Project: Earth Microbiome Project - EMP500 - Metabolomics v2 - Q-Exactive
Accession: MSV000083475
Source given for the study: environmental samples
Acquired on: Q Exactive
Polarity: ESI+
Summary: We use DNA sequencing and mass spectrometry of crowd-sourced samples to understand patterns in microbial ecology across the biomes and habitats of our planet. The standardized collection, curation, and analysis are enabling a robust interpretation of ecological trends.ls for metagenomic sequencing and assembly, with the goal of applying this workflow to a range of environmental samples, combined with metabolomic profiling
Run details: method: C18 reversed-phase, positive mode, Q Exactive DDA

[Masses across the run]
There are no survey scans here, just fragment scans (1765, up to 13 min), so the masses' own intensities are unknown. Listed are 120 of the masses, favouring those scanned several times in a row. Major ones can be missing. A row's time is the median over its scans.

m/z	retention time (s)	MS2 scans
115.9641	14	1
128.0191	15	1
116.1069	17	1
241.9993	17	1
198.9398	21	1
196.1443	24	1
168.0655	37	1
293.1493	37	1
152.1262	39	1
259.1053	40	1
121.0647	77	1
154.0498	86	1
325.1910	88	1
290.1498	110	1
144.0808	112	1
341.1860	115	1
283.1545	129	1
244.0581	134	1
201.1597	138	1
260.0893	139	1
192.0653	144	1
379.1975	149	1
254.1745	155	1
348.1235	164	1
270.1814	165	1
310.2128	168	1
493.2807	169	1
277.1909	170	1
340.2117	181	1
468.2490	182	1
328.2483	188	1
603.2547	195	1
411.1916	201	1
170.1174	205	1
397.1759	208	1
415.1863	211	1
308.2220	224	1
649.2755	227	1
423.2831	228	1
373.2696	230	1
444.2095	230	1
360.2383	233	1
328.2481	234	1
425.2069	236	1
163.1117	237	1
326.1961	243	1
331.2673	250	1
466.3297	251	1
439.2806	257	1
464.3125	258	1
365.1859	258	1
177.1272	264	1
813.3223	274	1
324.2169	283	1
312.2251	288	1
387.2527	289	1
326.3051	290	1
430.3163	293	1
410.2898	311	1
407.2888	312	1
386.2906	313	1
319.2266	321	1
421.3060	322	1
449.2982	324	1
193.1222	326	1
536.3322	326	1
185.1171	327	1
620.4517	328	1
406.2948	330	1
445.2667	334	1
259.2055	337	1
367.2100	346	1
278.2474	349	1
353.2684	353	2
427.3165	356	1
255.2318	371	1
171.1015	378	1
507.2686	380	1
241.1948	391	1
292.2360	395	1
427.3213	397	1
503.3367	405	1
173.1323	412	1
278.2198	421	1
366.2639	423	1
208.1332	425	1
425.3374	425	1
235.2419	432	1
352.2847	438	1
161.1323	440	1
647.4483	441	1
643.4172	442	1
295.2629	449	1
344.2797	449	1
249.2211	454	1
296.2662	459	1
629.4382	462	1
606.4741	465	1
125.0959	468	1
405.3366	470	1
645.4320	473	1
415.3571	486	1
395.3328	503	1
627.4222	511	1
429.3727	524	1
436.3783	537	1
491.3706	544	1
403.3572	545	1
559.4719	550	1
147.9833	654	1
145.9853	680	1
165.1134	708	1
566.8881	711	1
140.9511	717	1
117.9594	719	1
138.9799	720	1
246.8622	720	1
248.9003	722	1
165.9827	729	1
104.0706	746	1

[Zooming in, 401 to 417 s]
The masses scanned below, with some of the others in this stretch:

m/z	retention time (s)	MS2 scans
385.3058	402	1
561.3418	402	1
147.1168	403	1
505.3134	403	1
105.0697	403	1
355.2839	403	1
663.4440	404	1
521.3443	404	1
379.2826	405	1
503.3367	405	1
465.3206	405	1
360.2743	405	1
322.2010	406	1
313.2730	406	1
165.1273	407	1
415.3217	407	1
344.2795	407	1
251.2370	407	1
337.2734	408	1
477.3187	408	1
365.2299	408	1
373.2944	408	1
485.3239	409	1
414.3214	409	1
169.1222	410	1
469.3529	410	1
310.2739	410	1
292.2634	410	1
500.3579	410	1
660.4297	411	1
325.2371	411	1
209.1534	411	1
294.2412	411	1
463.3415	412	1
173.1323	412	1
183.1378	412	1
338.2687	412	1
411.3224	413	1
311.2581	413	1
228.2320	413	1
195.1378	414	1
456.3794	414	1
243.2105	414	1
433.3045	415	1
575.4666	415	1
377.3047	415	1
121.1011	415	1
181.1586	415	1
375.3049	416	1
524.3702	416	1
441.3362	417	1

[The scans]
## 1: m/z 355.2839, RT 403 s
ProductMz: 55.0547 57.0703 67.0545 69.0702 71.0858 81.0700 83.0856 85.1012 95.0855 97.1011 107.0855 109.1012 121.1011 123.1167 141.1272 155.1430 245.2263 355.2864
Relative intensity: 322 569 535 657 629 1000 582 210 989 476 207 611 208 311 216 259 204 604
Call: [M+H]+ of C21H38O4. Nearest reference: MG 18:2; the fit is partial. Belongs to monoacylglycerol.
Peak assignments: 81.0700 C6H9+; 83.0856 C6H11+; 85.1012 C6H13+; 95.0855 C7H11+; 97.1011 C7H13+; 107.0855 C8H11+; 109.1012 C8H13+; 123.1167 C9H15+; 245.2263 C18H29+; 355.2864 C21H39O4+ (precursor)

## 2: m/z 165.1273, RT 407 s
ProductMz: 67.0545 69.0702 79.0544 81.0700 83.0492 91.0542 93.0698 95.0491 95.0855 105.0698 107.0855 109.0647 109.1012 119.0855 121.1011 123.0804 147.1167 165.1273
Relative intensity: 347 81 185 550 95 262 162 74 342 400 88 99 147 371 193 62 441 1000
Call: Ion formula C11H17O+; adduct and structure open. Likely class: Organooxygen compounds.
Peak assignments: 67.0545 C5H7+; 69.0702 C5H9+; 79.0544 C6H7+; 81.0700 C6H9+; 83.0492 C5H7O+; 91.0542 C7H7+; 93.0698 C7H9+; 95.0491 C6H7O+; 95.0855 C7H11+; 105.0698 C8H9+; 107.0855 C8H11+; 109.0647 C7H9O+; 109.1012 C8H13+; 119.0855 C9H11+; 123.0804 C8H11O+; 147.1167 C11H15+; 165.1273 C11H17O+ (precursor)

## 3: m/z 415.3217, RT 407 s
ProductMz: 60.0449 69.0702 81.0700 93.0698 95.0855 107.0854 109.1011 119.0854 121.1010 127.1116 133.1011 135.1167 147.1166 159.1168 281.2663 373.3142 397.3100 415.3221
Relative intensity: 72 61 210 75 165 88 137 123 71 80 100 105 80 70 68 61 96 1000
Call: Likely formula C27H42O3 ([M+H]+, ion C27H43O3+). Likely class: Steroids and steroid derivatives.
Peak assignments: 69.0702 C5H9+; 81.0700 C6H9+; 93.0698 C7H9+; 95.0855 C7H11+; 107.0854 C8H11+; 109.1011 C8H13+; 119.0854 C9H11+; 127.1116 C8H15O+; 147.1166 C11H15+; 159.1168 C12H15+; 397.3100 C27H41O2+; 415.3221 C27H43O3+ (precursor)

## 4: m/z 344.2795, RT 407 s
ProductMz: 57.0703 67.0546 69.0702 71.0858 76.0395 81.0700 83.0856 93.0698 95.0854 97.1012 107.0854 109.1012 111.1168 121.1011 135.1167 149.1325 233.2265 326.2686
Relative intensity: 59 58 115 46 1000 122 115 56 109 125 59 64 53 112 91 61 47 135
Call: Ion formula C19H38NO4+; adduct and structure open. Likely class: Carboxylic acids and derivatives.
Peak assignments: 57.0703 C4H9+; 67.0546 C5H7+; 69.0702 C5H9+; 71.0858 C5H11+; 76.0395 C2H6NO2+; 81.0700 C6H9+; 83.0856 C6H11+; 93.0698 C7H9+; 95.0854 C7H11+; 97.1012 C7H13+; 107.0854 C8H11+; 109.1012 C8H13+; 111.1168 C8H15+; 149.1325 C11H17+; 233.2265 C17H29+; 326.2686 C19H36NO3+

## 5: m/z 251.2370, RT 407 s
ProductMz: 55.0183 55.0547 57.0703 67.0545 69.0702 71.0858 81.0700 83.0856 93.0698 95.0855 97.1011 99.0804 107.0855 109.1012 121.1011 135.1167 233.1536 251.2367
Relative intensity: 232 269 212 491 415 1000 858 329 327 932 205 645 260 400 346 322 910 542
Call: Ion formula C17H31O+; adduct and structure open.
Peak assignments: 55.0183 C3H3O+; 55.0547 C4H7+; 57.0703 C4H9+; 67.0545 C5H7+; 69.0702 C5H9+; 71.0858 C5H11+; 81.0700 C6H9+; 83.0856 C6H11+; 93.0698 C7H9+; 95.0855 C7H11+; 97.1011 C7H13+; 99.0804 C6H11O+; 107.0855 C8H11+; 109.1012 C8H13+; 251.2367 C17H31O+ (precursor)

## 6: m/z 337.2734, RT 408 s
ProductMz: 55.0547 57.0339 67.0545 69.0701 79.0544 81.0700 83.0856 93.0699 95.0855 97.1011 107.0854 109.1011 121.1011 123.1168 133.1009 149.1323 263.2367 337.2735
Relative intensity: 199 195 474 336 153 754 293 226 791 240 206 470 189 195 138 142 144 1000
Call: Comes out with scan 1, and together they fit one molecule, C21H38O4, as [M+H]+ there and [M+H-H2O]+ here. So this ion is probably C21H37O3+.
Peak assignments: 55.0547 C4H7+; 57.0339 C3H5O+; 67.0545 C5H7+; 69.0701 C5H9+; 79.0544 C6H7+; 81.0700 C6H9+; 83.0856 C6H11+; 93.0699 C7H9+; 95.0855 C7H11+; 97.1011 C7H13+; 107.0854 C8H11+; 109.1011 C8H13+; 123.1168 C9H15+; 149.1323 C11H17+; 263.2367 C18H31O+; 337.2735 C21H37O3+ (precursor)

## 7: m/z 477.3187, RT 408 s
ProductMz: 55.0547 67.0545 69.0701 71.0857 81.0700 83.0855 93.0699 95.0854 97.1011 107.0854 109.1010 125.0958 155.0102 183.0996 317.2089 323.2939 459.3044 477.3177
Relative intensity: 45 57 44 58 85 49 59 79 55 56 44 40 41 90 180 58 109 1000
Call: Likely formula C26H46O6 ([M+Na]+, ion C26H46NaO6+).
Peak assignments: 55.0547 C4H7+; 67.0545 C5H7+; 69.0701 C5H9+; 71.0857 C5H11+; 81.0700 C6H9+; 83.0855 C6H11+; 93.0699 C7H9+; 95.0854 C7H11+; 97.1011 C7H13+; 107.0854 C8H11+; 109.1010 C8H13+; 125.0958 C8H13O+; 183.0996 C8H16NaO3+; 317.2089 C18H30NaO3+; 323.2939 C21H39O2+; 477.3177 C26H46NaO6+ (precursor)

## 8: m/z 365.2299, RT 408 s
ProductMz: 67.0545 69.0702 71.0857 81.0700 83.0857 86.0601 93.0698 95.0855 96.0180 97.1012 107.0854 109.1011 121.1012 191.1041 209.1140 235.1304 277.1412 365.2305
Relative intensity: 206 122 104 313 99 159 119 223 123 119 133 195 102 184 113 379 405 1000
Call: Likely formula C19H34O5 ([M+Na]+, ion C19H34NaO5+). This scan alone may not settle the call.
Peak assignments: 67.0545 C5H7+; 69.0702 C5H9+; 71.0857 C5H11+; 81.0700 C6H9+; 83.0857 C6H11+; 93.0698 C7H9+; 95.0855 C7H11+; 97.1012 C7H13+; 107.0854 C8H11+; 109.1011 C8H13+; 191.1041 C10H16NaO2+; 209.1140 C10H18NaO3+; 235.1304 C12H20NaO3+; 277.1412 C14H22NaO4+; 365.2305 C19H34NaO5+ (precursor)

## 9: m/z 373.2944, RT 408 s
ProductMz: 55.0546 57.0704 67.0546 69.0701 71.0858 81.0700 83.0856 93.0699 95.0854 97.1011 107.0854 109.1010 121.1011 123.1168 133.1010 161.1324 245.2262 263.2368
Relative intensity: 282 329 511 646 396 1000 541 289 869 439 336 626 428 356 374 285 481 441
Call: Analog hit: MG 16:1 | [M+H]+ | delta +44.0262 | +C2H4O. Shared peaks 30, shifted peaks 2. Likely C21H40O5, observed as [M+H]+. Treat the relationship as a lead only.
Peak assignments: 55.0546 C4H7+; 57.0704 C4H9+; 67.0546 C5H7+; 69.0701 C5H9+; 71.0858 C5H11+; 81.0700 C6H9+; 83.0856 C6H11+; 93.0699 C7H9+; 95.0854 C7H11+; 97.1011 C7H13+; 107.0854 C8H11+; 109.1010 C8H13+; 123.1168 C9H15+; 161.1324 C12H17+; 263.2368 C18H31O+

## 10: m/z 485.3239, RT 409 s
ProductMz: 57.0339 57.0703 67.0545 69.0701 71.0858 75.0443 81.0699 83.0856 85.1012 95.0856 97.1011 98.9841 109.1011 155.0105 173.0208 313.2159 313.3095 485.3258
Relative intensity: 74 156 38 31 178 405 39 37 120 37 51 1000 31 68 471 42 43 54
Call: A weak lead: LPG O-17:0, C23H49O8P, [M+H]+.
Peak assignments: 57.0339 C3H5O+; 57.0703 C4H9+; 71.0858 C5H11+; 75.0443 C3H7O2+; 85.1012 C6H13+; 97.1011 C7H13+; 98.9841 H4O4P+; 155.0105 C3H8O5P+; 173.0208 C3H10O6P+; 313.3095 C20H41O2+; 485.3258 C23H50O8P+ (precursor)

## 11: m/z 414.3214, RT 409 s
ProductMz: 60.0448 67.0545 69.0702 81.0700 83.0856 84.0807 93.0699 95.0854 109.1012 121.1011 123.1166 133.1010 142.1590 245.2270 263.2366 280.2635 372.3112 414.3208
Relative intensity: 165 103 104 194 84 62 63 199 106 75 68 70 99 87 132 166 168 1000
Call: Ion formula C23H44NO5+; adduct and structure open.
Peak assignments: 60.0448 C2H6NO+; 67.0545 C5H7+; 69.0702 C5H9+; 81.0700 C6H9+; 83.0856 C6H11+; 84.0807 C5H10N+; 93.0699 C7H9+; 95.0854 C7H11+; 109.1012 C8H13+; 123.1166 C9H15+; 142.1590 C9H20N+; 263.2366 C18H31O+; 280.2635 C18H34NO+; 372.3112 C21H42NO4+; 414.3208 C23H44NO5+ (precursor)

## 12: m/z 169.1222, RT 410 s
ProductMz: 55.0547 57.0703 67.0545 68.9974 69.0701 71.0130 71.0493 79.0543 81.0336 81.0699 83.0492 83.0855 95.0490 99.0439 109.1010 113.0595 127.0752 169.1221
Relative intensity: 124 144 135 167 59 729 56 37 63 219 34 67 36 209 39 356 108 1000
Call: Ion formula C10H17O2+; adduct and structure open.
Peak assignments: 55.0547 C4H7+; 57.0703 C4H9+; 67.0545 C5H7+; 68.9974 C3HO2+; 69.0701 C5H9+; 71.0130 C3H3O2+; 71.0493 C4H7O+; 79.0543 C6H7+; 81.0336 C5H5O+; 81.0699 C6H9+; 83.0492 C5H7O+; 83.0855 C6H11+; 95.0490 C6H7O+; 99.0439 C5H7O2+; 109.1010 C8H13+; 113.0595 C6H9O2+; 127.0752 C7H11O2+; 169.1221 C10H17O2+ (precursor)

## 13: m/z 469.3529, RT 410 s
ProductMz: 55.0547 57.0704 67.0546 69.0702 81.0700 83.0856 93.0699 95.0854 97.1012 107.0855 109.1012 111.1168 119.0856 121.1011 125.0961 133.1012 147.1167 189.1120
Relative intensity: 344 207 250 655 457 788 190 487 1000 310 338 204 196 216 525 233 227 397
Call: Best ion formula, uncertain: C27H49O6+. This ion alone may not settle the call.
Peak assignments: 55.0547 C4H7+; 57.0704 C4H9+; 67.0546 C5H7+; 69.0702 C5H9+; 81.0700 C6H9+; 83.0856 C6H11+; 93.0699 C7H9+; 95.0854 C7H11+; 97.1012 C7H13+; 107.0855 C8H11+; 109.1012 C8H13+; 111.1168 C8H15+; 119.0856 C9H11+; 125.0961 C8H13O+; 147.1167 C11H15+; 189.1120 C9H17O4+

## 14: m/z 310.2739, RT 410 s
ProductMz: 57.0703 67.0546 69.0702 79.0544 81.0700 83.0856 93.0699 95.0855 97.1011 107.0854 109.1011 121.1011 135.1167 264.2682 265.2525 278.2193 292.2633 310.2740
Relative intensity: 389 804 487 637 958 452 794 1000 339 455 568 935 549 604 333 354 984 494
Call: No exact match. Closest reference: MG 16:1 ([M+H-H2O]+ 311.2581), shifted by -0.9840 (+HN -O). 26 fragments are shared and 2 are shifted. Ion formula C19H36NO2+. The scaffold is a hypothesis.
Peak assignments: 57.0703 C4H9+; 67.0546 C5H7+; 69.0702 C5H9+; 79.0544 C6H7+; 81.0700 C6H9+; 83.0856 C6H11+; 93.0699 C7H9+; 95.0855 C7H11+; 97.1011 C7H13+; 107.0854 C8H11+; 109.1011 C8H13+; 310.2740 C19H36NO2+ (precursor)

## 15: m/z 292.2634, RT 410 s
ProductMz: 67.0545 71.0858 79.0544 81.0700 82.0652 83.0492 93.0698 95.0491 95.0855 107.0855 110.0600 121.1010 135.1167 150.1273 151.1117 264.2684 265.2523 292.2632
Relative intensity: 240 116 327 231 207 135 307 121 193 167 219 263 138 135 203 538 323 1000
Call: Best ion formula, uncertain: C19H34NO+.
Peak assignments: 67.0545 C5H7+; 71.0858 C5H11+; 79.0544 C6H7+; 81.0700 C6H9+; 82.0652 C5H8N+; 83.0492 C5H7O+; 93.0698 C7H9+; 95.0491 C6H7O+; 95.0855 C7H11+; 107.0855 C8H11+; 110.0600 C6H8NO+; 150.1273 C10H16N+; 151.1117 C10H15O+; 264.2684 C18H34N+; 265.2523 C18H33O+; 292.2632 C19H34NO+ (precursor)

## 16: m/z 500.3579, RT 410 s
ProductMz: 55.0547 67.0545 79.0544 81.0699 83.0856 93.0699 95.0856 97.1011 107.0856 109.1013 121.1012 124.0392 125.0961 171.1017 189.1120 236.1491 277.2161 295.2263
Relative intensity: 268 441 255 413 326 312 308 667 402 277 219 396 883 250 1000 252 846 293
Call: Best ion formula, uncertain: C27H50NO7+.
Peak assignments: 55.0547 C4H7+; 67.0545 C5H7+; 79.0544 C6H7+; 81.0699 C6H9+; 83.0856 C6H11+; 93.0699 C7H9+; 95.0856 C7H11+; 97.1011 C7H13+; 107.0856 C8H11+; 109.1013 C8H13+; 125.0961 C8H13O+; 171.1017 C9H15O3+; 189.1120 C9H17O4+; 236.1491 C10H22NO5+; 277.2161 C18H29O2+; 295.2263 C18H31O3+

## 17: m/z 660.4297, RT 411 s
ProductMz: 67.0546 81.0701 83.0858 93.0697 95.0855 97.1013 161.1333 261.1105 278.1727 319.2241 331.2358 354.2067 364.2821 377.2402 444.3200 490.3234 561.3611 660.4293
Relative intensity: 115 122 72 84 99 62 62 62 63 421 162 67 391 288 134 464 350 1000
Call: Best ion formula, uncertain: C33H59N5NaO7+.
Peak assignments: 67.0546 C5H7+; 81.0701 C6H9+; 83.0858 C6H11+; 93.0697 C7H9+; 95.0855 C7H11+; 97.1013 C7H13+; 161.1333 C12H17+; 278.1727 C14H25NNaO3+; 319.2241 C18H32NaO3+; 331.2358 C18H32N2NaO2+; 354.2067 C22H28NO3+; 364.2821 C20H39NNaO3+; 444.3200 C24H43N3NaO3+; 561.3611 C28H50N4NaO6+; 660.4293 C33H59N5NaO7+ (precursor)

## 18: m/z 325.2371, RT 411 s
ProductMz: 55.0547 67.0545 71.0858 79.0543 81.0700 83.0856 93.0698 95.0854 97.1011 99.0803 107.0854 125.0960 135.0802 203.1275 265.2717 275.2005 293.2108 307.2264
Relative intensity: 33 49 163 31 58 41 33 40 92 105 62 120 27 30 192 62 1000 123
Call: A weak lead: FA 18:3;O2 methyl ester, C19H32O4, [M+H]+.
Peak assignments: 67.0545 C5H7+; 71.0858 C5H11+; 81.0700 C6H9+; 83.0856 C6H11+; 95.0854 C7H11+; 97.1011 C7H13+; 99.0803 C6H11O+; 107.0854 C8H11+; 125.0960 C8H13O+; 275.2005 C18H27O2+; 293.2108 C18H29O3+; 307.2264 C19H31O3+

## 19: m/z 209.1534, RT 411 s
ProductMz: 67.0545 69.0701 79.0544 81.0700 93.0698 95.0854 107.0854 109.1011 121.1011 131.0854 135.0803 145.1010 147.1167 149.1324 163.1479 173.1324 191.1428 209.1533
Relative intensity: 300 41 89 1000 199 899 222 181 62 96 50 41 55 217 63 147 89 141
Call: Ion formula C13H21O2+; adduct and structure open.
Peak assignments: 67.0545 C5H7+; 69.0701 C5H9+; 79.0544 C6H7+; 81.0700 C6H9+; 93.0698 C7H9+; 95.0854 C7H11+; 107.0854 C8H11+; 109.1011 C8H13+; 131.0854 C10H11+; 135.0803 C9H11O+; 145.1010 C11H13+; 147.1167 C11H15+; 149.1324 C11H17+; 163.1479 C12H19+; 173.1324 C13H17+; 191.1428 C13H19O+; 209.1533 C13H21O2+ (precursor)

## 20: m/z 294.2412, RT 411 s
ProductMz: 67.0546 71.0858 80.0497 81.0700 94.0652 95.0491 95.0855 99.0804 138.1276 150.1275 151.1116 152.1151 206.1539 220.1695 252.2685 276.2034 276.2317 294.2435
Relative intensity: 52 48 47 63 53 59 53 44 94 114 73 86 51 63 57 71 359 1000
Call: Mass differences fit H2O to 276.2317. Small ions: 151.1116 C10H15O+, 150.1275 C10H16N+, 138.1276 C9H16N+, 99.0804 C6H11O+, 95.0855 C7H11+, 95.0491 C6H7O+, 94.0652 C6H8N+, 81.0700 C6H9+, 80.0497 C5H6N+, 71.0858 C5H11+, 67.0546 C5H7+. No formula scored well. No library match.

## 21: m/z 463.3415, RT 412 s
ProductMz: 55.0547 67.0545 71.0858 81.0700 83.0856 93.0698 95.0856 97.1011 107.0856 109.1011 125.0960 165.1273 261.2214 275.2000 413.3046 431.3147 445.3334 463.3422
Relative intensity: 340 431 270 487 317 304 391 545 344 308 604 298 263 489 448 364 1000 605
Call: Ion formula C28H47O5+; adduct and structure open. This scan alone may not settle the call.
Peak assignments: 55.0547 C4H7+; 67.0545 C5H7+; 71.0858 C5H11+; 81.0700 C6H9+; 83.0856 C6H11+; 93.0698 C7H9+; 95.0856 C7H11+; 97.1011 C7H13+; 107.0856 C8H11+; 109.1011 C8H13+; 125.0960 C8H13O+; 165.1273 C11H17O+; 261.2214 C18H29O+; 275.2000 C18H27O2+; 413.3046 C27H41O3+; 431.3147 C27H43O4+; 463.3422 C28H47O5+ (precursor)

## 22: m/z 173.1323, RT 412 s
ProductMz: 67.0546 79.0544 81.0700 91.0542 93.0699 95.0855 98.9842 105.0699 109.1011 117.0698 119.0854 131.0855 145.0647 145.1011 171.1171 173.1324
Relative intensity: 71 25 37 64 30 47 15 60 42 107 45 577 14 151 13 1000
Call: Ion formula C13H17+; adduct and structure open.
Peak assignments: 67.0546 C5H7+; 79.0544 C6H7+; 81.0700 C6H9+; 91.0542 C7H7+; 93.0699 C7H9+; 95.0855 C7H11+; 105.0699 C8H9+; 109.1011 C8H13+; 117.0698 C9H9+; 119.0854 C9H11+; 131.0855 C10H11+; 145.1011 C11H13+; 173.1324 C13H17+ (precursor)

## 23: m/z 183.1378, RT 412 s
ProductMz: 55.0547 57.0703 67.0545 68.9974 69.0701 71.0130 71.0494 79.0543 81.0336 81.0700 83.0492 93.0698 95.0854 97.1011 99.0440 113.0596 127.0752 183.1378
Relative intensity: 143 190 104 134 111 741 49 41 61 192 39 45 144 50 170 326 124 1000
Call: Ion formula C11H19O2+; adduct and structure open.
Peak assignments: 55.0547 C4H7+; 57.0703 C4H9+; 67.0545 C5H7+; 68.9974 C3HO2+; 69.0701 C5H9+; 71.0130 C3H3O2+; 71.0494 C4H7O+; 79.0543 C6H7+; 81.0336 C5H5O+; 81.0700 C6H9+; 83.0492 C5H7O+; 93.0698 C7H9+; 95.0854 C7H11+; 97.1011 C7H13+; 99.0440 C5H7O2+; 113.0596 C6H9O2+; 127.0752 C7H11O2+; 183.1378 C11H19O2+ (precursor)

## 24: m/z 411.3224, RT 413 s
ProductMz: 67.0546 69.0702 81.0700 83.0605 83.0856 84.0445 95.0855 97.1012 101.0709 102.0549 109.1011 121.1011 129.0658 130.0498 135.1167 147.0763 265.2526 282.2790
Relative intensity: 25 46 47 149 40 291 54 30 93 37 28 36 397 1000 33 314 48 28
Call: Likely formula C23H42N2O4 ([M+H]+, ion C23H43N2O4+). Likely class: Carboxylic acids and derivatives.
Peak assignments: 69.0702 C5H9+; 81.0700 C6H9+; 83.0605 C4H7N2+; 83.0856 C6H11+; 84.0445 C4H6NO+; 95.0855 C7H11+; 101.0709 C4H9N2O+; 129.0658 C5H9N2O2+; 130.0498 C5H8NO3+; 147.0763 C5H11N2O3+; 265.2526 C18H33O+

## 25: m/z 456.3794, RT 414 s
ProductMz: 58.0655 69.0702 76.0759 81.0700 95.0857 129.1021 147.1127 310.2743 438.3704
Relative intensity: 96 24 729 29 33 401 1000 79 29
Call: Best ion formula, uncertain: C25H50N3O4+. This scan alone may not settle the call.
Peak assignments: 58.0655 C3H8N+; 76.0759 C3H10NO+; 129.1021 C6H13N2O+; 147.1127 C6H15N2O2+; 310.2743 C19H36NO2+

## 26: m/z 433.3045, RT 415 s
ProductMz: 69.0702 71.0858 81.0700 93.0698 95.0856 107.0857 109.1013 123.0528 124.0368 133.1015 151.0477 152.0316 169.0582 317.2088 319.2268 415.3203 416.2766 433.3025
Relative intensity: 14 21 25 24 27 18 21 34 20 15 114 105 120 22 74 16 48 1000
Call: Comes out with scan 24, and the two masses fit one molecule, C23H42N2O4, as [M+H]+ there and [M+Na]+ here. The ion is then C23H42N2NaO4+.
Peak assignments: 69.0702 C5H9+; 71.0858 C5H11+; 81.0700 C6H9+; 93.0698 C7H9+; 95.0856 C7H11+; 107.0857 C8H11+; 109.1013 C8H13+; 123.0528 C4H8N2NaO+; 124.0368 C4H7NNaO2+; 151.0477 C5H8N2NaO2+; 152.0316 C5H7NNaO3+; 169.0582 C5H10N2NaO3+; 317.2088 C18H30NaO3+; 319.2268 C20H31O3+; 416.2766 C23H39NNaO4+; 433.3025 C23H42N2NaO4+ (precursor)

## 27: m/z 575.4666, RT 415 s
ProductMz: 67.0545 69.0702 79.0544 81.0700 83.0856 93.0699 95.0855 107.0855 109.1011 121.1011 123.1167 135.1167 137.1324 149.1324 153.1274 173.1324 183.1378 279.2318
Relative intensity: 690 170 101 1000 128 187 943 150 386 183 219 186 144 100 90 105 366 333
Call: Best ion formula, uncertain: C36H63O5+. Likely class: Glycerolipids.
Peak assignments: 67.0545 C5H7+; 69.0702 C5H9+; 79.0544 C6H7+; 81.0700 C6H9+; 83.0856 C6H11+; 93.0699 C7H9+; 95.0855 C7H11+; 107.0855 C8H11+; 109.1011 C8H13+; 123.1167 C9H15+; 137.1324 C10H17+; 149.1324 C11H17+; 153.1274 C10H17O+; 173.1324 C13H17+; 183.1378 C11H19O2+; 279.2318 C18H31O2+

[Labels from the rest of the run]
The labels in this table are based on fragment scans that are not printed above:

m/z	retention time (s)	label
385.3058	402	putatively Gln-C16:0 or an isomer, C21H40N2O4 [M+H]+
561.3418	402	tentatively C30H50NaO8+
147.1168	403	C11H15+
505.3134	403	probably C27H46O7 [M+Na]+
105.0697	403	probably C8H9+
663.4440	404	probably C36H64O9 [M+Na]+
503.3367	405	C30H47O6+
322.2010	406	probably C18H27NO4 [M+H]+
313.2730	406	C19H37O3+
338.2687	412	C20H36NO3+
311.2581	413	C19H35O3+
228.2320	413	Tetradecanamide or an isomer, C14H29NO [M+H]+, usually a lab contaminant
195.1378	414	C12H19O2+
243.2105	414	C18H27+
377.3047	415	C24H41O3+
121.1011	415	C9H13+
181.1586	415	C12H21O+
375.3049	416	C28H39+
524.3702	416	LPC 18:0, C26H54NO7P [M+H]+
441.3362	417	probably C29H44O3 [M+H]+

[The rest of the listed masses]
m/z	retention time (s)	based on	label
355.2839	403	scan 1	tentatively MG 18:2 or an isomer, C21H38O4 [M+H]+
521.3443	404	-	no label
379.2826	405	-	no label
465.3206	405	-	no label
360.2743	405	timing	probably [M+NH4]+ of the molecule that gives 365.2299 (C19H34O5)
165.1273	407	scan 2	C11H17O+
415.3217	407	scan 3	probably C27H42O3 [M+H]+
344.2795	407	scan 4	C19H38NO4+
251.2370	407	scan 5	C17H31O+
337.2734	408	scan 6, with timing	probably [M+H-H2O]+ of the molecule that gives 355.2839 (tentatively MG 18:2 or an isomer)
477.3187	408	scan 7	probably C26H46O6 [M+Na]+
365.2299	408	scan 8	probably C19H34O5 [M+Na]+
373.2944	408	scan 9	probably C21H40O5 [M+H]+
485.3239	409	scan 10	tentatively LPG O-17:0, C23H49O8P [M+H]+
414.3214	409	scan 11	C23H44NO5+
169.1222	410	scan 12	C10H17O2+
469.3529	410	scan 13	tentatively C27H49O6+
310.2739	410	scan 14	C19H36NO2+
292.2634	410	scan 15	tentatively C19H34NO+
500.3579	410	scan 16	tentatively C27H50NO7+
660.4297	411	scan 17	tentatively C33H59N5NaO7+
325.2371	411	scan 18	tentatively FA 18:3;O2 methyl ester, C19H32O4 [M+H]+
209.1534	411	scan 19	C13H21O2+
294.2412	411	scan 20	no label
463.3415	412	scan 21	probably C28H47O5+
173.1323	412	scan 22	C13H17+
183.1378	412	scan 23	C11H19O2+
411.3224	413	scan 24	probably C23H42N2O4 [M+H]+
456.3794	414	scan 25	tentatively C25H50N3O4+
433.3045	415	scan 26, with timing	probably [M+Na]+ of the molecule that gives 411.3224 (C23H42N2O4)
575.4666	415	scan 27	tentatively C36H63O5+

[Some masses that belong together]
- At 403 s, 2 masses probably come from one molecule, tentatively MG 18:2 or an isomer (C21H38O4): 355.2839 [M+H]+ and 337.2734 [M+H-H2O]+.
- At 408 s, 2 masses probably come from one molecule, C19H34O5: 365.2299 [M+Na]+ and 360.2743 [M+NH4]+.
- At 413 s, 2 masses probably come from one molecule, C23H42N2O4: 411.3224 [M+H]+ and 433.3045 [M+Na]+.